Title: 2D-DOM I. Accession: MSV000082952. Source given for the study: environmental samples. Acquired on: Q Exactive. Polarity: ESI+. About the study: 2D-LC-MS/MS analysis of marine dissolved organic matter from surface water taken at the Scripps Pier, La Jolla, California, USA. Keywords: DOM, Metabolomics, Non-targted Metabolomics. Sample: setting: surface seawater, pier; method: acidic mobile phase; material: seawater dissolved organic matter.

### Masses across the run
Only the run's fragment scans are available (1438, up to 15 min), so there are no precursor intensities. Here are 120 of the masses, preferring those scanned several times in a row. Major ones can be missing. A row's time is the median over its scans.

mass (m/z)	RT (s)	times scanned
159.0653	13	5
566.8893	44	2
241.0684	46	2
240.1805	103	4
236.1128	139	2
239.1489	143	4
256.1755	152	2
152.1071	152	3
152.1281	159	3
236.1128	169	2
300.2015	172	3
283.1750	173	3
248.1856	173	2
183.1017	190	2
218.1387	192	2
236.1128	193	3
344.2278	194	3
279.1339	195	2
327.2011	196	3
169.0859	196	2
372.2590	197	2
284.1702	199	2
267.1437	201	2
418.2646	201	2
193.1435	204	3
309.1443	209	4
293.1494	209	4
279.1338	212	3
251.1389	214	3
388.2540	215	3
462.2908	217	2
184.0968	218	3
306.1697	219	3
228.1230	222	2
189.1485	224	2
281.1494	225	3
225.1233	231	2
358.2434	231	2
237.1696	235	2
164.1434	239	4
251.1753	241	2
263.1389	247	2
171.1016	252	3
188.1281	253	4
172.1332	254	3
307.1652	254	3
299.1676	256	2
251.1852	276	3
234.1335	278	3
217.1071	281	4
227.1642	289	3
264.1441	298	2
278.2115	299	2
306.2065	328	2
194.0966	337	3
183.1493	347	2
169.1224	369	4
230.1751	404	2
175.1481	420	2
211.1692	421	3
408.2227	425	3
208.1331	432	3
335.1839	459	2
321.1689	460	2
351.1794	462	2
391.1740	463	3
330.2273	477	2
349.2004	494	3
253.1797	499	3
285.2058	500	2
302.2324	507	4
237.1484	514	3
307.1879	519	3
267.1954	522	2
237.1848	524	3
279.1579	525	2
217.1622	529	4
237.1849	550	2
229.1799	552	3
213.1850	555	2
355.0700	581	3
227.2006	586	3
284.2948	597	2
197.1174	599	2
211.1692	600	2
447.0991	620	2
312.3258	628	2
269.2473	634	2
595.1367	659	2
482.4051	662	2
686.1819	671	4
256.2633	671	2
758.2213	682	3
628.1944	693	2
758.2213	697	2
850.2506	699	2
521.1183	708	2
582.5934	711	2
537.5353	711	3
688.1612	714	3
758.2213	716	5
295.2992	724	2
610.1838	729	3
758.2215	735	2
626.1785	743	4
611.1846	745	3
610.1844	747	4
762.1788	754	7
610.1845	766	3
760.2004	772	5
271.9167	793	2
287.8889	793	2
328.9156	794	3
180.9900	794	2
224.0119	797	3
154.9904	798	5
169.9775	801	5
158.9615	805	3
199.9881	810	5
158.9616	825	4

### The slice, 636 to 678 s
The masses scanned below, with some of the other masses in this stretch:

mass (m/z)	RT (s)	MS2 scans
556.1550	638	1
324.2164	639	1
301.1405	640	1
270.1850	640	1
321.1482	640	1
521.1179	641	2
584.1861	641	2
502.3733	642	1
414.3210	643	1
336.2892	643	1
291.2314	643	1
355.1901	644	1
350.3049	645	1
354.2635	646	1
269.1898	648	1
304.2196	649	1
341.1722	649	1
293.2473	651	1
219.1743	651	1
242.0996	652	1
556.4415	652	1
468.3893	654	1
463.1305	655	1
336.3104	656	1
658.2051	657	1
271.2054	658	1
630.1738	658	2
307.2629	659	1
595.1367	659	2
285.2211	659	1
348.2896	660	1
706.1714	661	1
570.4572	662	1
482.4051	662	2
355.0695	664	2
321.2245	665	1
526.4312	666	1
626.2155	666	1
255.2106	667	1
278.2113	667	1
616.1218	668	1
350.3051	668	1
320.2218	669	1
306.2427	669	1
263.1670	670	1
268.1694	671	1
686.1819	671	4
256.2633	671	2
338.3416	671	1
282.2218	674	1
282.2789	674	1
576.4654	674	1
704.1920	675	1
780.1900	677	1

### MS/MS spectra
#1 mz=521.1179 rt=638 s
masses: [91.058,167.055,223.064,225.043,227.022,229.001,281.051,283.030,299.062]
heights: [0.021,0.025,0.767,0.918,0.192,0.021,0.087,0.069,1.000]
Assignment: Likely siloxane background ion.

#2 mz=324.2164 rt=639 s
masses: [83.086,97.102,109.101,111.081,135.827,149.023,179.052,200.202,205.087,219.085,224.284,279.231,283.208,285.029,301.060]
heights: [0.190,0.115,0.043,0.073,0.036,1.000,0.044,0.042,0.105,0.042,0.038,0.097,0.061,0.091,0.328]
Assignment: The ion is C18H30NO4+. Class: Benzene and substituted derivatives.
Peak formulas, by exact mass:
  149.023: C8H5O3+
  111.081: C7H11O+
  109.101: C8H13+
  97.102: C7H13+
  83.086: C6H11+

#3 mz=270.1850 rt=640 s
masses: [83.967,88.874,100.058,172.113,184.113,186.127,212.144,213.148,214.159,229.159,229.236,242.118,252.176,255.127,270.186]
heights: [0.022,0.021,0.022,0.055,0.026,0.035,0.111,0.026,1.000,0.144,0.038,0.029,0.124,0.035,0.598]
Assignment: Likely formula C18H23NO ([M+H]+, ion C18H24NO+). Class: Indoles and derivatives.
Peak formulas, by exact mass:
  270.186: precursor
  252.176: C18H22N+ (H2O lost)
  229.159: C16H21O+ (C2H3N lost)
  214.159: C15H20N+ (C3H4O lost)
  212.144: C15H18N+ (C3H6O lost)
  172.113: C12H14N+ (C6H10O lost)

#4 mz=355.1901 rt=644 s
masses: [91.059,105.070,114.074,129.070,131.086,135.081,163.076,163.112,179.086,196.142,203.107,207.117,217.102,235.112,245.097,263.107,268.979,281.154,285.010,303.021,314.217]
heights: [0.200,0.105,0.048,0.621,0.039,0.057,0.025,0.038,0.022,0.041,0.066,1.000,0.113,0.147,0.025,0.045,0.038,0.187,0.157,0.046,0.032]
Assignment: Likely formula C22H26O4 ([M+H]+, ion C22H27O4+).
Possible structures for C22H26O4 [M+H]+ (probability):
  CCOC(=O)C(CCC(C(=O)OCC)c1ccccc1)c1ccccc1 (in silico), p=0.10
  not listed, p=0.90
Peak formulas, by exact mass:
  281.154: C19H21O2+ (C3H6O2 lost)
  235.112: C17H15O+ (C5H12O3 lost)
  207.117: C16H15+ (C6H12O4 lost)
  203.107: C13H15O2+ (C9H12O2 lost)
  135.081: C9H11O+
  129.070: C10H9+
  105.070: C8H9+

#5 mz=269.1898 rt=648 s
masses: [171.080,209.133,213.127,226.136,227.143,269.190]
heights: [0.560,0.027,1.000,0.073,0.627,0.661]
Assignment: The ion is C19H25O+.
Peak formulas, by exact mass:
  269.190: precursor
  227.143: C16H19O+ (C3H6 lost)
  213.127: C15H17O+ (C4H8 lost)
  171.080: C12H11O+ (C7H14 lost)

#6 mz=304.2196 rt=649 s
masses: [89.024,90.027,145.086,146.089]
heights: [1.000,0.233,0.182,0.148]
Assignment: Small ions: 89.024 C3H5O3+.

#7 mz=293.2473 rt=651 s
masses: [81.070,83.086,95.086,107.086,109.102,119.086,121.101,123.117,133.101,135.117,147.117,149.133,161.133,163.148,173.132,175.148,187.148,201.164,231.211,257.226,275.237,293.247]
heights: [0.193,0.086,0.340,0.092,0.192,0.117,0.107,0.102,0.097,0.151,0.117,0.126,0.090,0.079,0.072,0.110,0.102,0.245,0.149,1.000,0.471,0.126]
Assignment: Likely formula C19H32O2 ([M+H]+, ion C19H33O2+).
Peak formulas, by exact mass:
  293.247: precursor
  275.237: C19H31O+ (H2O lost)
  257.226: C19H29+ (2 H2O lost)
  231.211: C17H27+ (C2H6O2 lost)
  175.148: C13H19+ (C6H14O2 lost)
  163.148: C12H19+ (C7H14O2 lost)
  161.133: C12H17+ (C7H16O2 lost)
  149.133: C11H17+ (C8H16O2 lost)
  147.117: C11H15+ (C8H18O2 lost)
  135.117: C10H15+ (C9H18O2 lost)
  133.101: C10H13+ (C9H20O2 lost)
  123.117: C9H15+ (C10H18O2 lost)
  121.101: C9H13+ (C10H20O2 lost)
  119.086: C9H11+ (C10H22O2 lost)
  109.102: C8H13+ (C11H20O2 lost)
  107.086: C8H11+ (C11H22O2 lost)
  95.086: C7H11+ (C12H22O2 lost)
  83.086: C6H11+
  81.070: C6H9+

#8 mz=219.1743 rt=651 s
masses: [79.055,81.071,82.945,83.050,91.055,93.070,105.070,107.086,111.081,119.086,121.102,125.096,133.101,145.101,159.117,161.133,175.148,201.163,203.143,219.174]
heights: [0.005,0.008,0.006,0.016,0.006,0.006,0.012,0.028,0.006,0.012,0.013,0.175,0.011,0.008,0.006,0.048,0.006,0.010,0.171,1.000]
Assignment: The ion is C15H23O+.
Peak formulas, by exact mass:
  219.174: precursor
  203.143: C14H19O+ (CH4 lost)
  201.163: C15H21+ (H2O lost)
  161.133: C12H17+ (C3H6O lost)
  145.101: C11H13+ (C4H10O lost)
  133.101: C10H13+ (C5H10O lost)
  125.096: C8H13O+ (C7H10 lost)
  121.102: C9H13+ (C6H10O lost)
  119.086: C9H11+ (C6H12O lost)
  107.086: C8H11+ (C7H12O lost)
  105.070: C8H9+ (C7H14O lost)
  83.050: C5H7O+ (C10H16 lost)
  81.071: C6H9+ (C9H14O lost)

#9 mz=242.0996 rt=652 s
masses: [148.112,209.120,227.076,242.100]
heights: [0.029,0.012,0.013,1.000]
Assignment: Tentative composition C15H16NS+.

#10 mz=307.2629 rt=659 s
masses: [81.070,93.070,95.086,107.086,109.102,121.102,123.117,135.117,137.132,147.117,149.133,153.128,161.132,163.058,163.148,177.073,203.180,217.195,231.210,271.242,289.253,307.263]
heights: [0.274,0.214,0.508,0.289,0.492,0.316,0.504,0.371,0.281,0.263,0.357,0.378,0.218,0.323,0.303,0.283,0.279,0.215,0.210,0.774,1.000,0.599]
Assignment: The ion is C20H35O2+.
Peak formulas, by exact mass:
  307.263: precursor
  289.253: C20H33O+ (H2O lost)
  271.242: C20H31+ (2 H2O lost)
  231.210: C17H27+ (C3H8O2 lost)
  217.195: C16H25+ (C4H10O2 lost)
  203.180: C15H23+ (C5H12O2 lost)
  163.148: C12H19+ (C8H16O2 lost)
  161.132: C12H17+ (C8H18O2 lost)
  153.128: C10H17O+ (C10H18O lost)
  149.133: C11H17+ (C9H18O2 lost)
  147.117: C11H15+ (C9H20O2 lost)
  137.132: C10H17+ (C10H18O2 lost)
  135.117: C10H15+ (C10H20O2 lost)
  123.117: C9H15+ (C11H20O2 lost)
  121.102: C9H13+ (C11H22O2 lost)
  109.102: C8H13+ (C12H22O2 lost)
  107.086: C8H11+
  95.086: C7H11+
  93.070: C7H9+
  81.070: C6H9+

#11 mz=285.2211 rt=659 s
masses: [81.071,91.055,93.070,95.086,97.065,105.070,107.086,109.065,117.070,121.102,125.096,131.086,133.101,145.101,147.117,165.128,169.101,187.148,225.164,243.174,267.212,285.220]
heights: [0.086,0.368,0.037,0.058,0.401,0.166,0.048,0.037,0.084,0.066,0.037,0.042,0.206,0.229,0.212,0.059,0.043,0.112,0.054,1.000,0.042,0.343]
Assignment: The ion is C20H29O+. Class: Prenol lipids.
Peak formulas, by exact mass:
  285.220: precursor
  243.174: C17H23O+ (C3H6 lost)
  225.164: C17H21+ (C3H8O lost)
  187.148: C14H19+ (C6H10O lost)
  169.101: C13H13+ (C7H16O lost)
  165.128: C11H17O+ (C9H12 lost)
  147.117: C11H15+ (C9H14O lost)
  145.101: C11H13+ (C9H16O lost)
  133.101: C10H13+ (C10H16O lost)
  131.086: C10H11+ (C10H18O lost)
  121.102: C9H13+ (C11H16O lost)
  117.070: C9H9+ (C11H20O lost)
  107.086: C8H11+ (C12H18O lost)
  105.070: C8H9+ (C12H20O lost)
  97.065: C6H9O+ (C14H20 lost)
  95.086: C7H11+ (C13H18O lost)
  91.055: C7H7+ (C13H22O lost)
  81.071: C6H9+

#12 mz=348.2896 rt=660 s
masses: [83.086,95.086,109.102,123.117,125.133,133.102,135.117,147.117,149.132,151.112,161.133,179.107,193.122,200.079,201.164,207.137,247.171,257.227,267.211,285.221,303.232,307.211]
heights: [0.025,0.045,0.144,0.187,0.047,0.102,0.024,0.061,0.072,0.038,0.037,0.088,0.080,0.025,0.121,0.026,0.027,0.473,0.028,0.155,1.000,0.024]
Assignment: The ion is C22H38NO2+. Class: Prenol lipids.
Peak formulas, by exact mass:
  303.232: C20H31O2+ (C2H7N lost)
  285.221: C20H29O+
  257.227: C19H29+ (C3H9NO2 lost)
  201.164: C15H21+ (C7H17NO2 lost)
  193.122: C12H17O2+ (C10H21N lost)
  179.107: C11H15O2+ (C11H23N lost)
  149.132: C11H17+ (C11H21NO2 lost)
  147.117: C11H15+
  133.102: C10H13+
  125.133: C9H17+
  123.117: C9H15+
  109.102: C8H13+
  95.086: C7H11+

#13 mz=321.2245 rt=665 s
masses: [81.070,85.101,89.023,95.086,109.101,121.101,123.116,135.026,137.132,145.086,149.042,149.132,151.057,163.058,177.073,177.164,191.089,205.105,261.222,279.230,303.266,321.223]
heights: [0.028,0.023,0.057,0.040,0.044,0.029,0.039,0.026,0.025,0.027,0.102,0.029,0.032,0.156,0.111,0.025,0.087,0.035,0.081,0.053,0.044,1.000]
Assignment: Tentative formulas, best first: C20H33OS+, score 0.82. If C20H33OS+: fragments: 261.222 C18H29O+, 205.105 C13H17S+, 191.089 C12H15S+, 177.164 C13H21+, 177.073 C11H13S+, 163.058 C10H11S+, 151.057 C9H11S+, 149.132 C11H17+, 149.042 C9H9S+, 137.132 C10H17+, 135.026 C8H7S+, 123.116 C9H15+, 121.101 C9H13+, 109.101 C8H13+, 95.086 C7H11+, 85.101 C6H13+, 81.070 C6H9+.

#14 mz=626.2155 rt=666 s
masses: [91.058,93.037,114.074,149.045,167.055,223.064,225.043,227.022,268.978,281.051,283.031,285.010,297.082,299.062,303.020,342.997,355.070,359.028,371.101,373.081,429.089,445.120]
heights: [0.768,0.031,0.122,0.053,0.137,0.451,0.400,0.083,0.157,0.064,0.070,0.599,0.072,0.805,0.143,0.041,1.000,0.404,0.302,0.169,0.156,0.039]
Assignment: Likely siloxane background ion.

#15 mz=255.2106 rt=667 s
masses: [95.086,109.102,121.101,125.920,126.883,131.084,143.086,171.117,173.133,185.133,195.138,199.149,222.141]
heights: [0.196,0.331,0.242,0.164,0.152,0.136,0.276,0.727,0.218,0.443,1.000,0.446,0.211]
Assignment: Neutral losses: C4H8 to 199.149. Small ions: 173.133 C13H17+, 171.117 C13H15+, 143.086 C11H11+, 121.101 C9H13+, 109.102 C8H13+, 95.086 C7H11+.

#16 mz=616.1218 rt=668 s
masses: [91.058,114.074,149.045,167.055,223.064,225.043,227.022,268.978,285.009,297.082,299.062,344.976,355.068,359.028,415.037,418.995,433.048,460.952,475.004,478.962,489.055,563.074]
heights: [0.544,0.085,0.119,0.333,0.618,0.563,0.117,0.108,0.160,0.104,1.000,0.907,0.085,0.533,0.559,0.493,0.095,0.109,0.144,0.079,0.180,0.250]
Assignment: Likely siloxane background ion.

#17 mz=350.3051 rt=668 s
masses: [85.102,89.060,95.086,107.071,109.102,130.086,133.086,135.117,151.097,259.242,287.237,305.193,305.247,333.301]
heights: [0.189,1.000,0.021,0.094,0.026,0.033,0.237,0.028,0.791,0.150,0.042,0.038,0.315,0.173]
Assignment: Tentative composition C22H40NO2+. The call may need more than this one scan.
Peak formulas, by exact mass:
  305.247: C20H33O2+ (C2H7N lost)
  287.237: C20H31O+
  259.242: C19H31+ (C3H9NO2 lost)
  85.102: C6H13+

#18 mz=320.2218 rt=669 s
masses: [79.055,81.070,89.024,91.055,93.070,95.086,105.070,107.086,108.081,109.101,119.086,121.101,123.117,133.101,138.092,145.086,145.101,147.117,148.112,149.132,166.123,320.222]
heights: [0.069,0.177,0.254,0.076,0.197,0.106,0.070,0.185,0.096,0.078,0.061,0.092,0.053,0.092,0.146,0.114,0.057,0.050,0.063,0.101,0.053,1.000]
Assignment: The ion is C19H30NO3+.
Peak formulas, by exact mass:
  320.222: precursor
  166.123: C10H16NO+ (C9H14O2 lost)
  149.132: C11H17+ (C8H13NO3 lost)
  148.112: C10H14N+ (C9H16O3 lost)
  147.117: C11H15+ (C8H15NO3 lost)
  145.101: C11H13+ (C8H17NO3 lost)
  145.086: C7H13O3+ (C12H17N lost)
  138.092: C8H12NO+ (C11H18O2 lost)
  133.101: C10H13+ (C9H17NO3 lost)
  123.117: C9H15+ (C10H15NO3 lost)
  121.101: C9H13+ (C10H17NO3 lost)
  119.086: C9H11+
  109.101: C8H13+
  108.081: C7H10N+
  107.086: C8H11+
  105.070: C8H9+
  95.086: C7H11+
  93.070: C7H9+
  91.055: C7H7+
  89.024: C3H5O3+
  81.070: C6H9+
  79.055: C6H7+

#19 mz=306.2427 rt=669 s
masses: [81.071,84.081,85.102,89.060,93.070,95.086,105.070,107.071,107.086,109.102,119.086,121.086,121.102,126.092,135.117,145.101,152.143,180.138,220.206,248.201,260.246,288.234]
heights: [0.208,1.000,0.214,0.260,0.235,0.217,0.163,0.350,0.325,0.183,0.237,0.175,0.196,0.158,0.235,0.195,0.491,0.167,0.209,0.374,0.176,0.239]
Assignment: The ion is C19H32NO2+.
Peak formulas, by exact mass:
  248.201: C16H26NO+ (C3H6O lost)
  220.206: C15H26N+ (C4H6O2 lost)
  180.138: C11H18NO+ (C8H14O lost)
  152.143: C10H18N+ (C9H14O2 lost)
  145.101: C11H13+ (C8H19NO2 lost)
  135.117: C10H15+ (C9H17NO2 lost)
  126.092: C7H12NO+ (C12H20O lost)
  121.102: C9H13+ (C10H19NO2 lost)
  119.086: C9H11+ (C10H21NO2 lost)
  109.102: C8H13+ (C11H19NO2 lost)
  107.086: C8H11+ (C11H21NO2 lost)
  105.070: C8H9+
  95.086: C7H11+
  93.070: C7H9+
  85.102: C6H13+
  84.081: C5H10N+
  81.071: C6H9+

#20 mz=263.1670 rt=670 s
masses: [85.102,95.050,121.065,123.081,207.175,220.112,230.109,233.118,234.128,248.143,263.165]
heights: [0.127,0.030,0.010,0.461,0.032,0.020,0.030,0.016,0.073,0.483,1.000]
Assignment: Small ions: 85.102 C6H13+.

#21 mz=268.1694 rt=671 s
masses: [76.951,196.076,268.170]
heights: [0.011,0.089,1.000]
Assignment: Tentative composition C18H22NO+. This scan alone may not settle the call.
Possible structures for C18H21NO [M+H]+ (probability):
  MBBA, CCCCc1ccc(N=Cc2ccc(OC)cc2)cc1, p=0.20
  not listed, p=0.80
Peak formulas, by exact mass:
  268.170: precursor
  196.076: C13H10NO+ (C5H12 lost)

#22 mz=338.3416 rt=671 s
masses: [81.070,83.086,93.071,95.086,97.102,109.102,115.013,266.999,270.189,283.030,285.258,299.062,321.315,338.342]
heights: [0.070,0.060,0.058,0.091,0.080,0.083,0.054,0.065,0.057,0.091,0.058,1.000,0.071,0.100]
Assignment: Tentative composition C22H44NO+. Some main peaks are unassigned, so the spectrum may be mixed.

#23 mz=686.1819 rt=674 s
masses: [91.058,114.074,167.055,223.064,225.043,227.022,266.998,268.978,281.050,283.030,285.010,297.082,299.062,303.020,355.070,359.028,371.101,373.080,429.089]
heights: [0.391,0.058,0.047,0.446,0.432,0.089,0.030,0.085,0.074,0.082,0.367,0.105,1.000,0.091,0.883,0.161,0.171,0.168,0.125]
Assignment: Likely siloxane background ion.

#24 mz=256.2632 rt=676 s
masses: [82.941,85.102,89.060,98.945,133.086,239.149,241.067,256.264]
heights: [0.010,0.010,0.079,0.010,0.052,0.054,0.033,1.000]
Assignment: Tentative composition C16H34NO+. The call may need more than this one scan.

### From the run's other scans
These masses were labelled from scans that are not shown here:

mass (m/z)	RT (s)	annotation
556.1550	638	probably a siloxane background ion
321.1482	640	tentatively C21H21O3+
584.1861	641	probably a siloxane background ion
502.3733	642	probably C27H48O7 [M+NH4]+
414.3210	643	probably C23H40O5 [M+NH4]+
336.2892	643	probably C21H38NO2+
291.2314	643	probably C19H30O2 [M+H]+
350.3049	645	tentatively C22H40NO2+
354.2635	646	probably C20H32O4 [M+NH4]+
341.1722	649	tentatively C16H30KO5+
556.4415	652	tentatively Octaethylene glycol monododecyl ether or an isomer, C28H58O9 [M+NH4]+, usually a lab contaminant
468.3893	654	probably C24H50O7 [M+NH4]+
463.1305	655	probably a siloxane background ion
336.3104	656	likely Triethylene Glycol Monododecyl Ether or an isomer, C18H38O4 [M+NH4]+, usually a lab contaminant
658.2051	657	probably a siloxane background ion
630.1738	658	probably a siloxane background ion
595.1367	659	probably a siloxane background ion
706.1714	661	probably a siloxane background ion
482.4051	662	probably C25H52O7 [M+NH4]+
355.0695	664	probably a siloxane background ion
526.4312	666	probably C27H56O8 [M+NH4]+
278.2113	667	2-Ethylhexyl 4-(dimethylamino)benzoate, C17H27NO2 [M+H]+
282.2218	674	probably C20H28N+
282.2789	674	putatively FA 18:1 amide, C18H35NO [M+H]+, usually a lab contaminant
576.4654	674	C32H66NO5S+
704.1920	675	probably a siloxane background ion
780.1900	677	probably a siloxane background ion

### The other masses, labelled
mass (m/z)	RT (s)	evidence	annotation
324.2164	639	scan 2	C18H30NO4+
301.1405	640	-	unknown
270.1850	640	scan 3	probably C18H23NO [M+H]+
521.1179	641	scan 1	probably a siloxane background ion
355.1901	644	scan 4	probably C22H26O4 [M+H]+
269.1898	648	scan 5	C19H25O+
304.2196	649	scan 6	unknown
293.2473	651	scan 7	probably C19H32O2 [M+H]+
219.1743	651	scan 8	C15H23O+
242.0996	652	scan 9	tentatively C15H16NS+
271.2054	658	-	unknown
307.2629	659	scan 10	C20H35O2+
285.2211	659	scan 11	C20H29O+
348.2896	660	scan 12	C22H38NO2+
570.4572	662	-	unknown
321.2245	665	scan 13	unknown
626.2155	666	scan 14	probably a siloxane background ion
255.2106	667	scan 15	unknown
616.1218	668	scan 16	probably a siloxane background ion
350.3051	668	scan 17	tentatively C22H40NO2+
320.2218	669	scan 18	C19H30NO3+
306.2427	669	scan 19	C19H32NO2+
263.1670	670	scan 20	unknown
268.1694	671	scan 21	tentatively C18H22NO+
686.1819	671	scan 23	probably a siloxane background ion
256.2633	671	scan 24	tentatively C16H34NO+
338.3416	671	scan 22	tentatively C22H44NO+ (the spectrum may be mixed)